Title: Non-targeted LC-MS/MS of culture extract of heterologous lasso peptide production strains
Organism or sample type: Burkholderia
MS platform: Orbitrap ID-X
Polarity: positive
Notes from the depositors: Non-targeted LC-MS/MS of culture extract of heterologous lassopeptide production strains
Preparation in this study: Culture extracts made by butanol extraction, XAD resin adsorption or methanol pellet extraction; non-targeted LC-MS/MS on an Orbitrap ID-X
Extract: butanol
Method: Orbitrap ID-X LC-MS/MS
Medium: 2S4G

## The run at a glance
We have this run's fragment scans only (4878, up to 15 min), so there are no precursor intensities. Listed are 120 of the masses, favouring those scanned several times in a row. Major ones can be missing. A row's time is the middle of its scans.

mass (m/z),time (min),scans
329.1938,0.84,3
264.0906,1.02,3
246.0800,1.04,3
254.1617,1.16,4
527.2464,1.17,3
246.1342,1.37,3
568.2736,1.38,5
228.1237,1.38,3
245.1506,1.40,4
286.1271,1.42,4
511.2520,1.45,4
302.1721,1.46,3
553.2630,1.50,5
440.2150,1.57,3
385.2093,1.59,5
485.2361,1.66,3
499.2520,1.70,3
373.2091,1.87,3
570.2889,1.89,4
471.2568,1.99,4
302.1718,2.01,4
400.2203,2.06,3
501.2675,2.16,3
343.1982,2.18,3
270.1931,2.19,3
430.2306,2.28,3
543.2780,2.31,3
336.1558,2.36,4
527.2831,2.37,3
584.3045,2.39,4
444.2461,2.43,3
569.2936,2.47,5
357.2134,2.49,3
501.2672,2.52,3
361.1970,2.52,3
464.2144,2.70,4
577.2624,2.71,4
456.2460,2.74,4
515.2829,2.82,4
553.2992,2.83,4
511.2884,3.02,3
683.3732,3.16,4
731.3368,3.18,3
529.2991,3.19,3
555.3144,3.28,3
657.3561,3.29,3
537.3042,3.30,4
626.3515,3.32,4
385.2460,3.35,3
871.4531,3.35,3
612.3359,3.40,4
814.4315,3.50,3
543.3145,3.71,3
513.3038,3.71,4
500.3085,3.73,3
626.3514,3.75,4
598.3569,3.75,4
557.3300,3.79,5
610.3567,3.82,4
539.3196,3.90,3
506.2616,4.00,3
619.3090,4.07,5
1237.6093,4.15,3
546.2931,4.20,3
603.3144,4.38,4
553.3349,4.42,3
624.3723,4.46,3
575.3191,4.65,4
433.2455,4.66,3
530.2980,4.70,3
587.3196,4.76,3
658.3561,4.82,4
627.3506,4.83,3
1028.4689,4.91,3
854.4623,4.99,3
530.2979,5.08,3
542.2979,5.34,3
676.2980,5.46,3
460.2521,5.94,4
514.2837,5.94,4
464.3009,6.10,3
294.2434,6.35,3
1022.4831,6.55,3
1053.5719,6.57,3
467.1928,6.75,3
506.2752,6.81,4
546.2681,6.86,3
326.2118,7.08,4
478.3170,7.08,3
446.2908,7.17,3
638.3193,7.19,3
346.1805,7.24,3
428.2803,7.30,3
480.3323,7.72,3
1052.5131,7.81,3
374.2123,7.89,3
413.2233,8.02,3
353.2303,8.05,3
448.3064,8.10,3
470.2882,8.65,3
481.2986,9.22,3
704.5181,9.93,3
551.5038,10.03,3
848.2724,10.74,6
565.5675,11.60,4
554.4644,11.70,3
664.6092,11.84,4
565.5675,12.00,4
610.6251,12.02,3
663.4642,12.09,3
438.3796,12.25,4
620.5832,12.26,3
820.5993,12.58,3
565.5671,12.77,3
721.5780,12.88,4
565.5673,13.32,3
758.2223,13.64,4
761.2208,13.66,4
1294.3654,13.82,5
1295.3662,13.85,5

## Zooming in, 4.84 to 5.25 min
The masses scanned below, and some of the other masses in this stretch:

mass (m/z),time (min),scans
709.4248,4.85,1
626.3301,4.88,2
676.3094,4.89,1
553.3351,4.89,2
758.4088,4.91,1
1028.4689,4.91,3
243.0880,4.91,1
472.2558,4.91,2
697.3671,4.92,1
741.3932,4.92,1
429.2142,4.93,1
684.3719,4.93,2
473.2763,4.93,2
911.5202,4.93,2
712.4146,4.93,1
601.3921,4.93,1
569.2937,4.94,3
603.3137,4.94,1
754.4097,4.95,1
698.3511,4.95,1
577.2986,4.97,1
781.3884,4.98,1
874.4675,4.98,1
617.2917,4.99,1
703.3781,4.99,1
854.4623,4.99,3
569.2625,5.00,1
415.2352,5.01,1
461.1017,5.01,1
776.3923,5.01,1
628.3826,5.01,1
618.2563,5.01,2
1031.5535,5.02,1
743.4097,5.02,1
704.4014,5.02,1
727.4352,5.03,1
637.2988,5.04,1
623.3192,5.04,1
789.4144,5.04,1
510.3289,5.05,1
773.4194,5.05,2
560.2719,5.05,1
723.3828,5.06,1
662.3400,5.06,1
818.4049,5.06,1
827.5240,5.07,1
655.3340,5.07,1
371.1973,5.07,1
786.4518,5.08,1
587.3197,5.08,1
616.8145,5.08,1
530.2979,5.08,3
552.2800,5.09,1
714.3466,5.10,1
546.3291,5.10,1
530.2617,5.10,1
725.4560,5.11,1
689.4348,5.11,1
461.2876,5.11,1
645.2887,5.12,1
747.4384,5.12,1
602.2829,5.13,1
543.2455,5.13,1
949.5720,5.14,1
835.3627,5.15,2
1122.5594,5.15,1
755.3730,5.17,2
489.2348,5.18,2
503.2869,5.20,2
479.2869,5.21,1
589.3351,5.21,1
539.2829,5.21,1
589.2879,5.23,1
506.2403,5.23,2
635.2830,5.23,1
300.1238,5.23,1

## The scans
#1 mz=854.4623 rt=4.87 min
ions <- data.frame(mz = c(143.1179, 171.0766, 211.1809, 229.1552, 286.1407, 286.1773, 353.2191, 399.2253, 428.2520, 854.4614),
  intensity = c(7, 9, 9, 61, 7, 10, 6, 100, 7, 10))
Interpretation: Likely formula C38H63N9O13 ([M+H]+, ion C38H64N9O13+). Estimated probability 0.76.
Peak formulas, by exact mass:
  143.1179 = C7H15N2O+
  171.0766 = C7H11N2O3+
  211.1809 = C12H23N2O+
  229.1552 = C11H21N2O3+
  854.4614 = C38H64N9O13+ (precursor)

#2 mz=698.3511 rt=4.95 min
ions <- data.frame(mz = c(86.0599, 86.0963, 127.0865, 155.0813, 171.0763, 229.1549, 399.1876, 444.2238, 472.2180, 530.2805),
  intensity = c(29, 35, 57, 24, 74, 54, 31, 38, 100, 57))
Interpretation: By mass alone: 171.0763 C7H11N2O3+, 155.0813 C7H11N2O2+, 127.0865 C6H11N2O+, 86.0963 C5H12N+, 86.0599 C4H8NO+. Tentative formulas, best first: C33H52N3O13+, score 0.16. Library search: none.

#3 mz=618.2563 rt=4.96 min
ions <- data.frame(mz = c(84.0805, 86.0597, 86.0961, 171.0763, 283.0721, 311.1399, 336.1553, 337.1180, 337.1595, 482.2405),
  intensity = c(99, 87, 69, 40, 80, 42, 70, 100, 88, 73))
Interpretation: By mass alone: 171.0763 C7H11N2O3+, 86.0961 C5H12N+, 86.0597 C4H8NO+, 84.0805 C5H10N+. Formula: undetermined. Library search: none.

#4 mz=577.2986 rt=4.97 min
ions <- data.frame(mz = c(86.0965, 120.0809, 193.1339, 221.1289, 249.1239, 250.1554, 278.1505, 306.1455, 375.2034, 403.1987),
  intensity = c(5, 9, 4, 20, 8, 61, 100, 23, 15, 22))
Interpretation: Likely formula C27H40N6O8 ([M+H]+, ion C27H41N6O8+). This scan alone may not settle the call. Estimated probability 0.89.
Peak formulas, by exact mass:
  86.0965 = C5H12N+
  120.0809 = C8H10N+
  193.1339 = C11H17N2O+
  221.1289 = C12H17N2O2+
  249.1239 = C13H17N2O3+
  250.1554 = C13H20N3O2+
  278.1505 = C14H20N3O3+
  306.1455 = C15H20N3O4+
  375.2034 = C19H27N4O4+
  403.1987 = C20H27N4O5+

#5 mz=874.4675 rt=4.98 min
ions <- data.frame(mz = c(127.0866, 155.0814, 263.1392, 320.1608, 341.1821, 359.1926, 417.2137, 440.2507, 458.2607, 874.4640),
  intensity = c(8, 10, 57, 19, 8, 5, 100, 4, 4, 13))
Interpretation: By mass alone: 155.0814 C7H11N2O2+, 127.0866 C6H11N2O+. Formula: undetermined. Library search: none.

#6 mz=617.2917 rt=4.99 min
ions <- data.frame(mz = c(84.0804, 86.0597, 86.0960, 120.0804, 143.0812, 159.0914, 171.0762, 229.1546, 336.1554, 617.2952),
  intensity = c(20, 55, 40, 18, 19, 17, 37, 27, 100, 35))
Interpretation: By mass alone: 171.0762 C7H11N2O3+, 159.0914 C10H11N2+, 143.0812 C6H11N2O2+, 120.0804 C8H10N+, 86.0960 C5H12N+, 86.0597 C4H8NO+, 84.0804 C5H10N+. Formula: undetermined. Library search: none.

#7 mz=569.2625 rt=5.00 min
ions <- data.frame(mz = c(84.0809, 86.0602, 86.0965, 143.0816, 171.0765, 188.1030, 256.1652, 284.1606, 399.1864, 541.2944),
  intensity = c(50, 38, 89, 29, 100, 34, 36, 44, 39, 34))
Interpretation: By mass alone: 171.0765 C7H11N2O3+, 143.0816 C6H11N2O2+, 86.0965 C5H12N+, 86.0602 C4H8NO+, 84.0809 C5H10N+. Formula: undetermined. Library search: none.

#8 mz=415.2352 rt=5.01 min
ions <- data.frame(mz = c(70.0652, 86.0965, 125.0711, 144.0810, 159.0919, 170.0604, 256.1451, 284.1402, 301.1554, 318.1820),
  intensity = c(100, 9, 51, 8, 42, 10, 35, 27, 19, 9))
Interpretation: [M+H]+ of C22H30N4O4; a weak lead is CCC(C)C(NC(=O)C(Cc1c[nH]c2ccccc12)NC(=O)C1CCCN1)C(=O)O or something close to it. Estimated probability 0.52. Likely class: Carboxylic acids and derivatives.
Peak formulas, by exact mass:
  70.0652 = C4H8N+
  86.0965 = C5H12N+
  125.0711 = C6H9N2O+
  144.0810 = C10H10N+
  159.0919 = C10H11N2+
  170.0604 = C11H8NO+
  256.1451 = C15H18N3O+
  284.1402 = C16H18N3O2+
  301.1554 = C17H21N2O3+
  318.1820 = C17H24N3O3+ (loss of C5H7NO)
Ranked candidates for C22H30N4O4 [M+H]+:
  CCC(C)C(NC(=O)C(Cc1c[nH]c2ccccc12)NC(=O)C1CCCN1)C(=O)O: 0.24
  CC(C)CC(NC(=O)C(Cc1c[nH]c2ccccc12)NC(=O)C1CCCN1)C(=O)O: 0.12
  other: 0.64

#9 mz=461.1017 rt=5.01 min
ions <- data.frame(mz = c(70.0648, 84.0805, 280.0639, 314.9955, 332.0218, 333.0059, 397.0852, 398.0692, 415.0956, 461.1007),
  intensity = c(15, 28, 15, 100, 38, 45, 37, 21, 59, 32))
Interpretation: Precursor loses CH2O2 to 415.0956, CH2O2 + H2O to 397.0852. Tentative formulas, best first: C21H21N2O8S+, score 0.62; C15H22N2NaO13+, score 0.10. The first would be C21H20N2O8S as [M+H]+. Under C21H21N2O8S+: assigned ions: 415.0956 C20H19N2O6S+, 398.0692 C20H16NO6S+, 397.0852 C20H17N2O5S+, 333.0059 C15H9O7S+, 332.0218 C15H10NO6S+, 280.0639 C13H14NO4S+, 84.0805 C5H10N+, 70.0648 C4H8N+. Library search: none.

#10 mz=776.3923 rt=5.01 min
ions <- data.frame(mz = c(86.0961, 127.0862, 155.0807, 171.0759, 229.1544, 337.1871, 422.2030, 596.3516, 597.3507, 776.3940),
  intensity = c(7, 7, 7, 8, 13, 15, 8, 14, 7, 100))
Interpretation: By mass alone: 171.0759 C7H11N2O3+, 86.0961 C5H12N+. Formula: undetermined. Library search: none.

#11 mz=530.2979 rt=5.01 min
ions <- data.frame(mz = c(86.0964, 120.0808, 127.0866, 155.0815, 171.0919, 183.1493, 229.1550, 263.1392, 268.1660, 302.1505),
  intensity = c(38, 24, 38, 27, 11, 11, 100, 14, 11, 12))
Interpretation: Likely formula C27H39N5O6 ([M+H]+, ion C27H40N5O6+). Estimated probability 0.78.
Peak formulas, by exact mass:
  86.0964 = C5H12N+
  120.0808 = C8H10N+
  127.0866 = C6H11N2O+
  155.0815 = C7H11N2O2+
  171.0919 = C11H11N2+
  183.1493 = C10H19N2O+
  229.1550 = C11H21N2O3+
  263.1392 = C14H19N2O3+
  268.1660 = C13H22N3O3+
  302.1505 = C16H20N3O3+
Ranked candidates for C27H39N5O6 [M+H]+:
  CCC(C)C(NC(=O)C1CCCN1C(=O)C(Cc1ccccc1)NC(=O)C1CCCN1C(=O)CN)C(=O)O: 0.12
  CC=C(NC(=O)C(C)N)C(=O)NC(Cc1ccccc1)C(=O)N1CCCC1C(=O)NC(CC(C)C)C(=O)O (in silico): 0.04
  other: 0.84

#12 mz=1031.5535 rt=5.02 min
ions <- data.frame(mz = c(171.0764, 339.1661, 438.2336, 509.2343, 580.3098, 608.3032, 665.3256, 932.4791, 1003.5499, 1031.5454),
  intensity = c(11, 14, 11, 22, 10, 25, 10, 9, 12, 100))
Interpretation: By mass alone: 171.0764 C7H11N2O3+. Formula: undetermined. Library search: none.

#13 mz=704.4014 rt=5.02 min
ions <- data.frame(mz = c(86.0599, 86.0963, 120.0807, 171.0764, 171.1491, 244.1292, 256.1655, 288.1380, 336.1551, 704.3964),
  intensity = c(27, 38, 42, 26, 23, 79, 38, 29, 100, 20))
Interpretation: By mass alone: 171.1491 C9H19N2O+, 171.0764 C7H11N2O3+, 120.0807 C8H10N+, 86.0963 C5H12N+, 86.0599 C4H8NO+. Formula: undetermined. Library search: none.

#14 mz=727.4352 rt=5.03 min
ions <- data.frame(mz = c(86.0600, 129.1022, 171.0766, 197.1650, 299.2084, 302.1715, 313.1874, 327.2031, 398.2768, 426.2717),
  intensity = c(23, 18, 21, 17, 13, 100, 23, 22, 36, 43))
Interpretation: By mass alone: 171.0766 C7H11N2O3+, 129.1022 C6H13N2O+, 86.0600 C4H8NO+. Formula: undetermined. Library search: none.

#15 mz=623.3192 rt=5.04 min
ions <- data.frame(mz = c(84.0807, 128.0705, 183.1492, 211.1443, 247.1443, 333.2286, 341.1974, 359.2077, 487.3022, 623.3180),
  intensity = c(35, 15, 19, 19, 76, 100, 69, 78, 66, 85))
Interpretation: Tentative composition C30H44N6NaO7+. This ion alone may not settle the call. Estimated probability 0.50.
Peak formulas, by exact mass:
  84.0807 = C5H10N+
  128.0705 = C6H10NO2+
  183.1492 = C10H19N2O+
  211.1443 = C11H19N2O2+
  247.1443 = C14H19N2O2+
  623.3180 = C30H44N6NaO7+ (precursor)

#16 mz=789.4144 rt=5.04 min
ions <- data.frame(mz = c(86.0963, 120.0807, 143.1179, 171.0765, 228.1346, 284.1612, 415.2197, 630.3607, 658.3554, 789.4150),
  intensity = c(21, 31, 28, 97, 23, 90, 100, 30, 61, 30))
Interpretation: By mass alone: 171.0765 C7H11N2O3+, 143.1179 C7H15N2O+, 120.0807 C8H10N+, 86.0963 C5H12N+. Formula: undetermined. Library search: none.

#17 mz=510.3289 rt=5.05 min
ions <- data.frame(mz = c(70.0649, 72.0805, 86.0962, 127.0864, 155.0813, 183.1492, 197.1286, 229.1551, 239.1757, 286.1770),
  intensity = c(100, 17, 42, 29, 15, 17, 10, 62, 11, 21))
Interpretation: Likely formula C25H43N5O6 ([M+H]+, ion C25H44N5O6+). Estimated probability 0.76.
Peak formulas, by exact mass:
  70.0649 = C4H8N+
  72.0805 = C4H10N+
  86.0962 = C5H12N+
  127.0864 = C6H11N2O+
  155.0813 = C7H11N2O2+
  183.1492 = C10H19N2O+
  197.1286 = C10H17N2O2+
  229.1551 = C11H21N2O3+
  239.1757 = C13H23N2O2+
  286.1770 = C13H24N3O4+

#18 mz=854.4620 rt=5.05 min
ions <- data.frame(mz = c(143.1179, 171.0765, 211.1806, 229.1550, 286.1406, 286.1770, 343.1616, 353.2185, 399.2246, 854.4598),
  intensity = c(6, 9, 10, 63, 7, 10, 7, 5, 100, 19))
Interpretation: Tentative composition C38H64N9O13+. Estimated probability 0.81.
Peak formulas, by exact mass:
  143.1179 = C7H15N2O+
  171.0765 = C7H11N2O3+
  211.1806 = C12H23N2O+
  229.1550 = C11H21N2O3+
  854.4598 = C38H64N9O13+ (precursor)

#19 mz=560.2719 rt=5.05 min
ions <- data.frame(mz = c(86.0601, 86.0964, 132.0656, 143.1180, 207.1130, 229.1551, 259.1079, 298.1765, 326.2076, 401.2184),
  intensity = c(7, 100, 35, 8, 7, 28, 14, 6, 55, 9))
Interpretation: By mass alone: 143.1180 C7H15N2O+, 132.0656 C5H10NO3+, 86.0964 C5H12N+, 86.0601 C4H8NO+. Tentative formulas, best first: C27H38N5O8+, score 0.10. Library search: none.

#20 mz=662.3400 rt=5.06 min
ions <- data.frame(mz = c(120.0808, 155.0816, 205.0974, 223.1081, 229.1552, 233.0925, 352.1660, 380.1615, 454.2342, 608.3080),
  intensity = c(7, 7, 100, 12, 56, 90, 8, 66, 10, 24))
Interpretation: Precursor loses 3 H2O to 608.3080. By mass alone: 155.0816 C7H11N2O2+, 120.0808 C8H10N+. Formula: undetermined. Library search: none.

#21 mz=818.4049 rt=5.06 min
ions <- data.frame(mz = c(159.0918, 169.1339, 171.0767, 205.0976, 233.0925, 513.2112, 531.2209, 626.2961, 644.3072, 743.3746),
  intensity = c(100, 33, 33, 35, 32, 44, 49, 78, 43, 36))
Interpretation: By mass alone: 171.0767 C7H11N2O3+, 169.1339 C9H17N2O+, 159.0918 C10H11N2+. Formula: undetermined. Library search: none.

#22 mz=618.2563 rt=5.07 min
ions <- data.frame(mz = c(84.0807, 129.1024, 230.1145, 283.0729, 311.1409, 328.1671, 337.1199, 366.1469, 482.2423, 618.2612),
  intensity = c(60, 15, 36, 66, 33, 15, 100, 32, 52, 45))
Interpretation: By mass alone: 129.1024 C6H13N2O+, 84.0807 C5H10N+. Formula: undetermined. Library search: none.

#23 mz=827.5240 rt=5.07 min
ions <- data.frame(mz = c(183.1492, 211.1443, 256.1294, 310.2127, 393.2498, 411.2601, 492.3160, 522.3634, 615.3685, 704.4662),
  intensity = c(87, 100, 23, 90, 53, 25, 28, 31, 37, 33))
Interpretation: Tentative composition C39H71N8O11+. Estimated probability 0.59.
Peak formulas, by exact mass:
  183.1492 = C10H19N2O+
  211.1443 = C11H19N2O2+
  256.1294 = C11H18N3O4+
  310.2127 = C16H28N3O3+
  615.3685 = C23H51N8O11+
  704.4662 = C33H64N6O10+•
Ranked candidates for C39H70N8O11 [M+H]+:
  CCC(C)C(NC(=O)C1CCCN1CC(O)C(CC(C)C)NC(=O)C(CC(N)=O)NC(=O)C(CC(C)C)NC(=O)C(CO)NC(C)=O)C(=O)NC(C(=O)OC)C(C)C: 0.13
  other: 0.87

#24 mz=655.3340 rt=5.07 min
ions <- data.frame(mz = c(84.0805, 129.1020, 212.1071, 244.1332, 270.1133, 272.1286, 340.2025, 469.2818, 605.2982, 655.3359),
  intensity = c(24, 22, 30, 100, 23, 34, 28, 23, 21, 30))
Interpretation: By mass alone: 84.0805 C5H10N+. Tentative formulas, best first: C34H47N4O9+, score 0.15. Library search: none.

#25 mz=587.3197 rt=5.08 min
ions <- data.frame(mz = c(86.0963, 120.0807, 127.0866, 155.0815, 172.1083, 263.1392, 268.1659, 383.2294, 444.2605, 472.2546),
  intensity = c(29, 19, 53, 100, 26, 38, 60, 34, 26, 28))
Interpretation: Likely formula C29H42N6O7 ([M+H]+, ion C29H43N6O7+). Estimated probability 0.78. Likely class: Polypeptides.
Peak formulas, by exact mass:
  86.0963 = C5H12N+
  120.0807 = C8H10N+
  127.0866 = C6H11N2O+
  155.0815 = C7H11N2O2+
  172.1083 = C7H14N3O2+
  263.1392 = C14H19N2O3+
  268.1659 = C13H22N3O3+
  383.2294 = C18H31N4O5+
  444.2605 = C23H34N5O4+
  472.2546 = C24H34N5O5+
Ranked candidates for C29H42N6O7 [M+H]+:
  CCC(C)C(NC(=O)CNC(=O)C1CCCN1C(=O)C(Cc1ccccc1)NC(=O)CN)C(=O)N1CCCC1C(=O)O (in silico): 0.09
  CC(C)CC(NC(=O)CNC(=O)C1CCCN1C(=O)C(Cc1ccccc1)NC(=O)CN)C(=O)N1CCCC1C(=O)O (in silico): 0.04
  other: 0.87

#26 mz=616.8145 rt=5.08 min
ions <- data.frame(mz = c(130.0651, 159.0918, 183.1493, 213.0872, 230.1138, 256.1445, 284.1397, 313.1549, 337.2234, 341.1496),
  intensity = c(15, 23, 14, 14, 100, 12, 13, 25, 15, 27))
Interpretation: By mass alone: 159.0918 C10H11N2+, 130.0651 C9H8N+. Formula: undetermined. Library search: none.

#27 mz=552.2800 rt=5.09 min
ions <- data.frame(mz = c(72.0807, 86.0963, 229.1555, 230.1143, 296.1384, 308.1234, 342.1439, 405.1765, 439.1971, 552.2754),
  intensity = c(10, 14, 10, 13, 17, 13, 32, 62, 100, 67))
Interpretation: Comes out with scan 11, and together they fit one molecule, C27H39N5O6, as [M+H]+ there and [M+Na]+ here. Without that clue: By mass alone: 86.0963 C5H12N+, 72.0807 C4H10N+. Formula: undetermined. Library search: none.

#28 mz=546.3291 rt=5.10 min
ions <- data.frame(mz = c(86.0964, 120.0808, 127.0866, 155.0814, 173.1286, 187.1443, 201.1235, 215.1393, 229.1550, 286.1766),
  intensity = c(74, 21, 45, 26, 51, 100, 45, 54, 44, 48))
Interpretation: Tentative composition C28H44N5O6+. This scan alone may not settle the call. Estimated probability 0.83.
Peak formulas, by exact mass:
  86.0964 = C5H12N+
  120.0808 = C8H10N+
  127.0866 = C6H11N2O+
  155.0814 = C7H11N2O2+
  173.1286 = C8H17N2O2+
  187.1443 = C9H19N2O2+
  201.1235 = C9H17N2O3+
  215.1393 = C10H19N2O3+
  229.1550 = C11H21N2O3+
  286.1766 = C13H24N3O4+

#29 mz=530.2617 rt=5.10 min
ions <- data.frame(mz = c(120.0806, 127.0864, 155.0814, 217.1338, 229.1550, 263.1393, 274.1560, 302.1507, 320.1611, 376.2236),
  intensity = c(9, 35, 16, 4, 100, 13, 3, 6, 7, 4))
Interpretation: Tentative composition C26H36N5O7+. Estimated probability 0.61.
Peak formulas, by exact mass:
  120.0806 = C8H10N+
  127.0864 = C6H11N2O+
  155.0814 = C7H11N2O2+
  217.1338 = C13H17N2O+
  229.1550 = C11H21N2O3+
  263.1393 = C14H19N2O3+
  302.1507 = C16H20N3O3+
  320.1611 = C16H22N3O4+
  376.2236 = C20H30N3O4+

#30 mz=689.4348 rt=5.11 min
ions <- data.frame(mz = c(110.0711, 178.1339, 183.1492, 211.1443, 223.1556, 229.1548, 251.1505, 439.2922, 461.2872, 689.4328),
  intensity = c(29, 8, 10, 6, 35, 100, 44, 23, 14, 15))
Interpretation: [M+H]+ of C34H56N8O7; a weak lead is CC(C)CC(NC(=O)C1CCCN1C(=O)C(CC(C)C)NC(=O)C1CCCN1C(=O)C(CC(C)C)NC(=O)C(N)Cc1cnc[nH]1)C(=O)O or something close to it. Estimated probability 0.51.
Peak formulas, by exact mass:
  110.0711 = C5H8N3+
  178.1339 = C10H16N3+
  183.1492 = C10H19N2O+
  211.1443 = C11H19N2O2+
  223.1556 = C11H19N4O+
  229.1548 = C11H21N2O3+
  251.1505 = C12H19N4O2+
  461.2872 = C23H37N6O4+
  689.4328 = C34H57N8O7+ (precursor)
Ranked candidates for C34H56N8O7 [M+H]+:
  CC(C)CC(NC(=O)C1CCCN1C(=O)C(CC(C)C)NC(=O)C1CCCN1C(=O)C(CC(C)C)NC(=O)C(N)Cc1cnc[nH]1)C(=O)O: 0.31
  CC(C)CC(N)C(=O)NC(Cc1cnc[nH]1)C(=O)NC(CC(C)C)C(=O)N1CCCC1C(=O)NC(CC(C)C)C(=O)N1CCCC1C(=O)O: 0.04
  other: 0.65

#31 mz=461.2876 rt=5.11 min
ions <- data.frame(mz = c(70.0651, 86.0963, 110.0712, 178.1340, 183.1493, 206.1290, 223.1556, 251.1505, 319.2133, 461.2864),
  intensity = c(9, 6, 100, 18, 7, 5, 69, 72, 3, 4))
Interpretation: By mass alone: 110.0712 C5H8N3+, 86.0963 C5H12N+, 70.0651 C4H8N+. Tentative formulas, best first: C23H37N6O4+, score 0.26. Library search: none.

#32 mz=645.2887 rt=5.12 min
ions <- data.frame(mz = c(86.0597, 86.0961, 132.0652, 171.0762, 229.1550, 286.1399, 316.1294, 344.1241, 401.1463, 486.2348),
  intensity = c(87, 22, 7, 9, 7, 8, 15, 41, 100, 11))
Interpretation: By mass alone: 171.0762 C7H11N2O3+, 132.0652 C5H10NO3+, 86.0961 C5H12N+, 86.0597 C4H8NO+. Formula: undetermined. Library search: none.

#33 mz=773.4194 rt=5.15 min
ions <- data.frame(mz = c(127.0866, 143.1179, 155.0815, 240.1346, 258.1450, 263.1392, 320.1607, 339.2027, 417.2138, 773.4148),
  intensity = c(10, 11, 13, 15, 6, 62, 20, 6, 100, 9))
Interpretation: Likely formula C37H56N8O10 ([M+H]+, ion C37H57N8O10+). Estimated probability 0.83. Likely class: Carboxylic acids and derivatives.
Peak formulas, by exact mass:
  127.0866 = C6H11N2O+
  143.1179 = C7H15N2O+
  155.0815 = C7H11N2O2+
  240.1346 = C11H18N3O3+
  258.1450 = C11H20N3O4+
  263.1392 = C14H19N2O3+
  773.4148 = C37H57N8O10+ (precursor)

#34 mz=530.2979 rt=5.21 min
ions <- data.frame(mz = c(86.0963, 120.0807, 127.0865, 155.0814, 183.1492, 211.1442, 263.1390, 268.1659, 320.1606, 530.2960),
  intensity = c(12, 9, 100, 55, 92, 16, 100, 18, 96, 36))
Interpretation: Likely formula C27H39N5O6 ([M+H]+, ion C27H40N5O6+). Estimated probability 1.00. Likely class: Polypeptides.
Peak formulas, by exact mass:
  86.0963 = C5H12N+
  120.0807 = C8H10N+
  127.0865 = C6H11N2O+
  155.0814 = C7H11N2O2+
  183.1492 = C10H19N2O+
  211.1442 = C11H19N2O2+
  263.1390 = C14H19N2O3+
  268.1659 = C13H22N3O3+
  320.1606 = C16H22N3O4+
  530.2960 = C27H40N5O6+ (precursor)
Ranked candidates for C27H39N5O6 [M+H]+:
  CCC(C)C(NC(=O)C1CCCN1)C(=O)NCC(=O)N1CCCC1C(=O)NC(Cc1ccccc1)C(=O)O (in silico): 0.09
  CC(C)CC(NC(=O)C1CCCN1)C(=O)NCC(=O)N1CCCC1C(=O)NC(Cc1ccccc1)C(=O)O (in silico): 0.05
  other: 0.86

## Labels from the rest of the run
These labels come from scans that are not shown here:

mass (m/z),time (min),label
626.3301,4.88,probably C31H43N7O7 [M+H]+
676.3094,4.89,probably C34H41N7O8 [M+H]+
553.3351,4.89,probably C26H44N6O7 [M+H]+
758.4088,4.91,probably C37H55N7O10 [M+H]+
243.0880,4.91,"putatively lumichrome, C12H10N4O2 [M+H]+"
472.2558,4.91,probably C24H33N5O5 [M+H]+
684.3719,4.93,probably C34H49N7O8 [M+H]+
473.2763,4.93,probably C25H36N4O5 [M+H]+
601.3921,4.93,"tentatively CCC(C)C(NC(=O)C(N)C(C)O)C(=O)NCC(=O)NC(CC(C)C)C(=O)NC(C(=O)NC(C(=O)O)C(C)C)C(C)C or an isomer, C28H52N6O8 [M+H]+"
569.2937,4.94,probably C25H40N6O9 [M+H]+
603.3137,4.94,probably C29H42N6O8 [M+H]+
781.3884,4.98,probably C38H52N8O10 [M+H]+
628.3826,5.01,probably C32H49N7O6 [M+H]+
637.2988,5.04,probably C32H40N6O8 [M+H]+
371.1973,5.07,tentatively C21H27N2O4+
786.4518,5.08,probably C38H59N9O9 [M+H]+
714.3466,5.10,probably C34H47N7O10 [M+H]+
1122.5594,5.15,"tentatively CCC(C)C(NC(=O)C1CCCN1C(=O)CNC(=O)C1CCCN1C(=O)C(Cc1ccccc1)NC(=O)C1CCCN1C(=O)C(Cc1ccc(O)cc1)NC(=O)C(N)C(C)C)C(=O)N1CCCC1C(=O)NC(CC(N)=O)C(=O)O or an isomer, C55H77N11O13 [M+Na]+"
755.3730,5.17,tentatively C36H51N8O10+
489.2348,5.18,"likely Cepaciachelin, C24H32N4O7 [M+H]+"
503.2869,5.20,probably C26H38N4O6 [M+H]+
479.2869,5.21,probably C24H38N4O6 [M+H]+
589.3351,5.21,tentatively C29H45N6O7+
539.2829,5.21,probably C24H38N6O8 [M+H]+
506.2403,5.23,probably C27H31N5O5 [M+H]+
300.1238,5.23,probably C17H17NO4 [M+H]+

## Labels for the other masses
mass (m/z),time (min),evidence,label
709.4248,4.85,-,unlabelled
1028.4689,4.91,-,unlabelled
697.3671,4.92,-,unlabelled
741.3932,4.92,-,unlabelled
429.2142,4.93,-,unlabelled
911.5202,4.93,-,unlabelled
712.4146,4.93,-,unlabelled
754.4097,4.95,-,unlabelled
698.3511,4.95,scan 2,unlabelled
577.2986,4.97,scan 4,probably C27H40N6O8 [M+H]+
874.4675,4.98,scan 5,unlabelled
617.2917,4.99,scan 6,unlabelled
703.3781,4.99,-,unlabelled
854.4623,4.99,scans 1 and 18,probably C38H63N9O13 [M+H]+
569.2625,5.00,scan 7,unlabelled
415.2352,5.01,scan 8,"tentatively CCC(C)C(NC(=O)C(Cc1c[nH]c2ccccc12)NC(=O)C1CCCN1)C(=O)O or an isomer, C22H30N4O4 [M+H]+"
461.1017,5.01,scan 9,unlabelled
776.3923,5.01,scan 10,unlabelled
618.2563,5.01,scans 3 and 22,unlabelled
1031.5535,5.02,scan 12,unlabelled
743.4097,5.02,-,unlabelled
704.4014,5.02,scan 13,unlabelled
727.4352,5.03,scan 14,unlabelled
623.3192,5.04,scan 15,tentatively C30H44N6NaO7+
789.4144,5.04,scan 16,unlabelled
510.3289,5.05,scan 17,probably C25H43N5O6 [M+H]+
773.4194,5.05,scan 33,probably C37H56N8O10 [M+H]+
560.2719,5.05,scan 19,unlabelled
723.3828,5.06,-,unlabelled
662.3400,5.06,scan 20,unlabelled
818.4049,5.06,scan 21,unlabelled
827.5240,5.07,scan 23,tentatively C39H71N8O11+
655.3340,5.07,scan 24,unlabelled
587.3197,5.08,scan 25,probably C29H42N6O7 [M+H]+
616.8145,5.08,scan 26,unlabelled
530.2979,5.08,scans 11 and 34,probably C27H39N5O6 [M+H]+
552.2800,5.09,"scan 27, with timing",probably [M+Na]+ of the molecule that gives 530.2979 (C27H39N5O6)
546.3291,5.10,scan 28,tentatively C28H44N5O6+
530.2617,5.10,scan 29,tentatively C26H36N5O7+
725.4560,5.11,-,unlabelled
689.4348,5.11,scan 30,"tentatively CC(C)CC(NC(=O)C1CCCN1C(=O)C(CC(C)C)NC(=O)C1CCCN1C(=O)C(CC(C)C)NC(=O)C(N)Cc1cnc[nH]1)C(=O)O or an isomer, C34H56N8O7 [M+H]+"
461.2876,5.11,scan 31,unlabelled
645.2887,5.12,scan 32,unlabelled
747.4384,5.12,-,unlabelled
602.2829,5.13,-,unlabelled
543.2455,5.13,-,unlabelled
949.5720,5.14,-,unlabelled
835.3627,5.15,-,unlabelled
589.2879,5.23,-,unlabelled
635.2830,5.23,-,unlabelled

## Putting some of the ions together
- At 5.08 min, 2 masses probably come from one molecule, C27H39N5O6: 530.2979 [M+H]+ and 552.2800 [M+Na]+.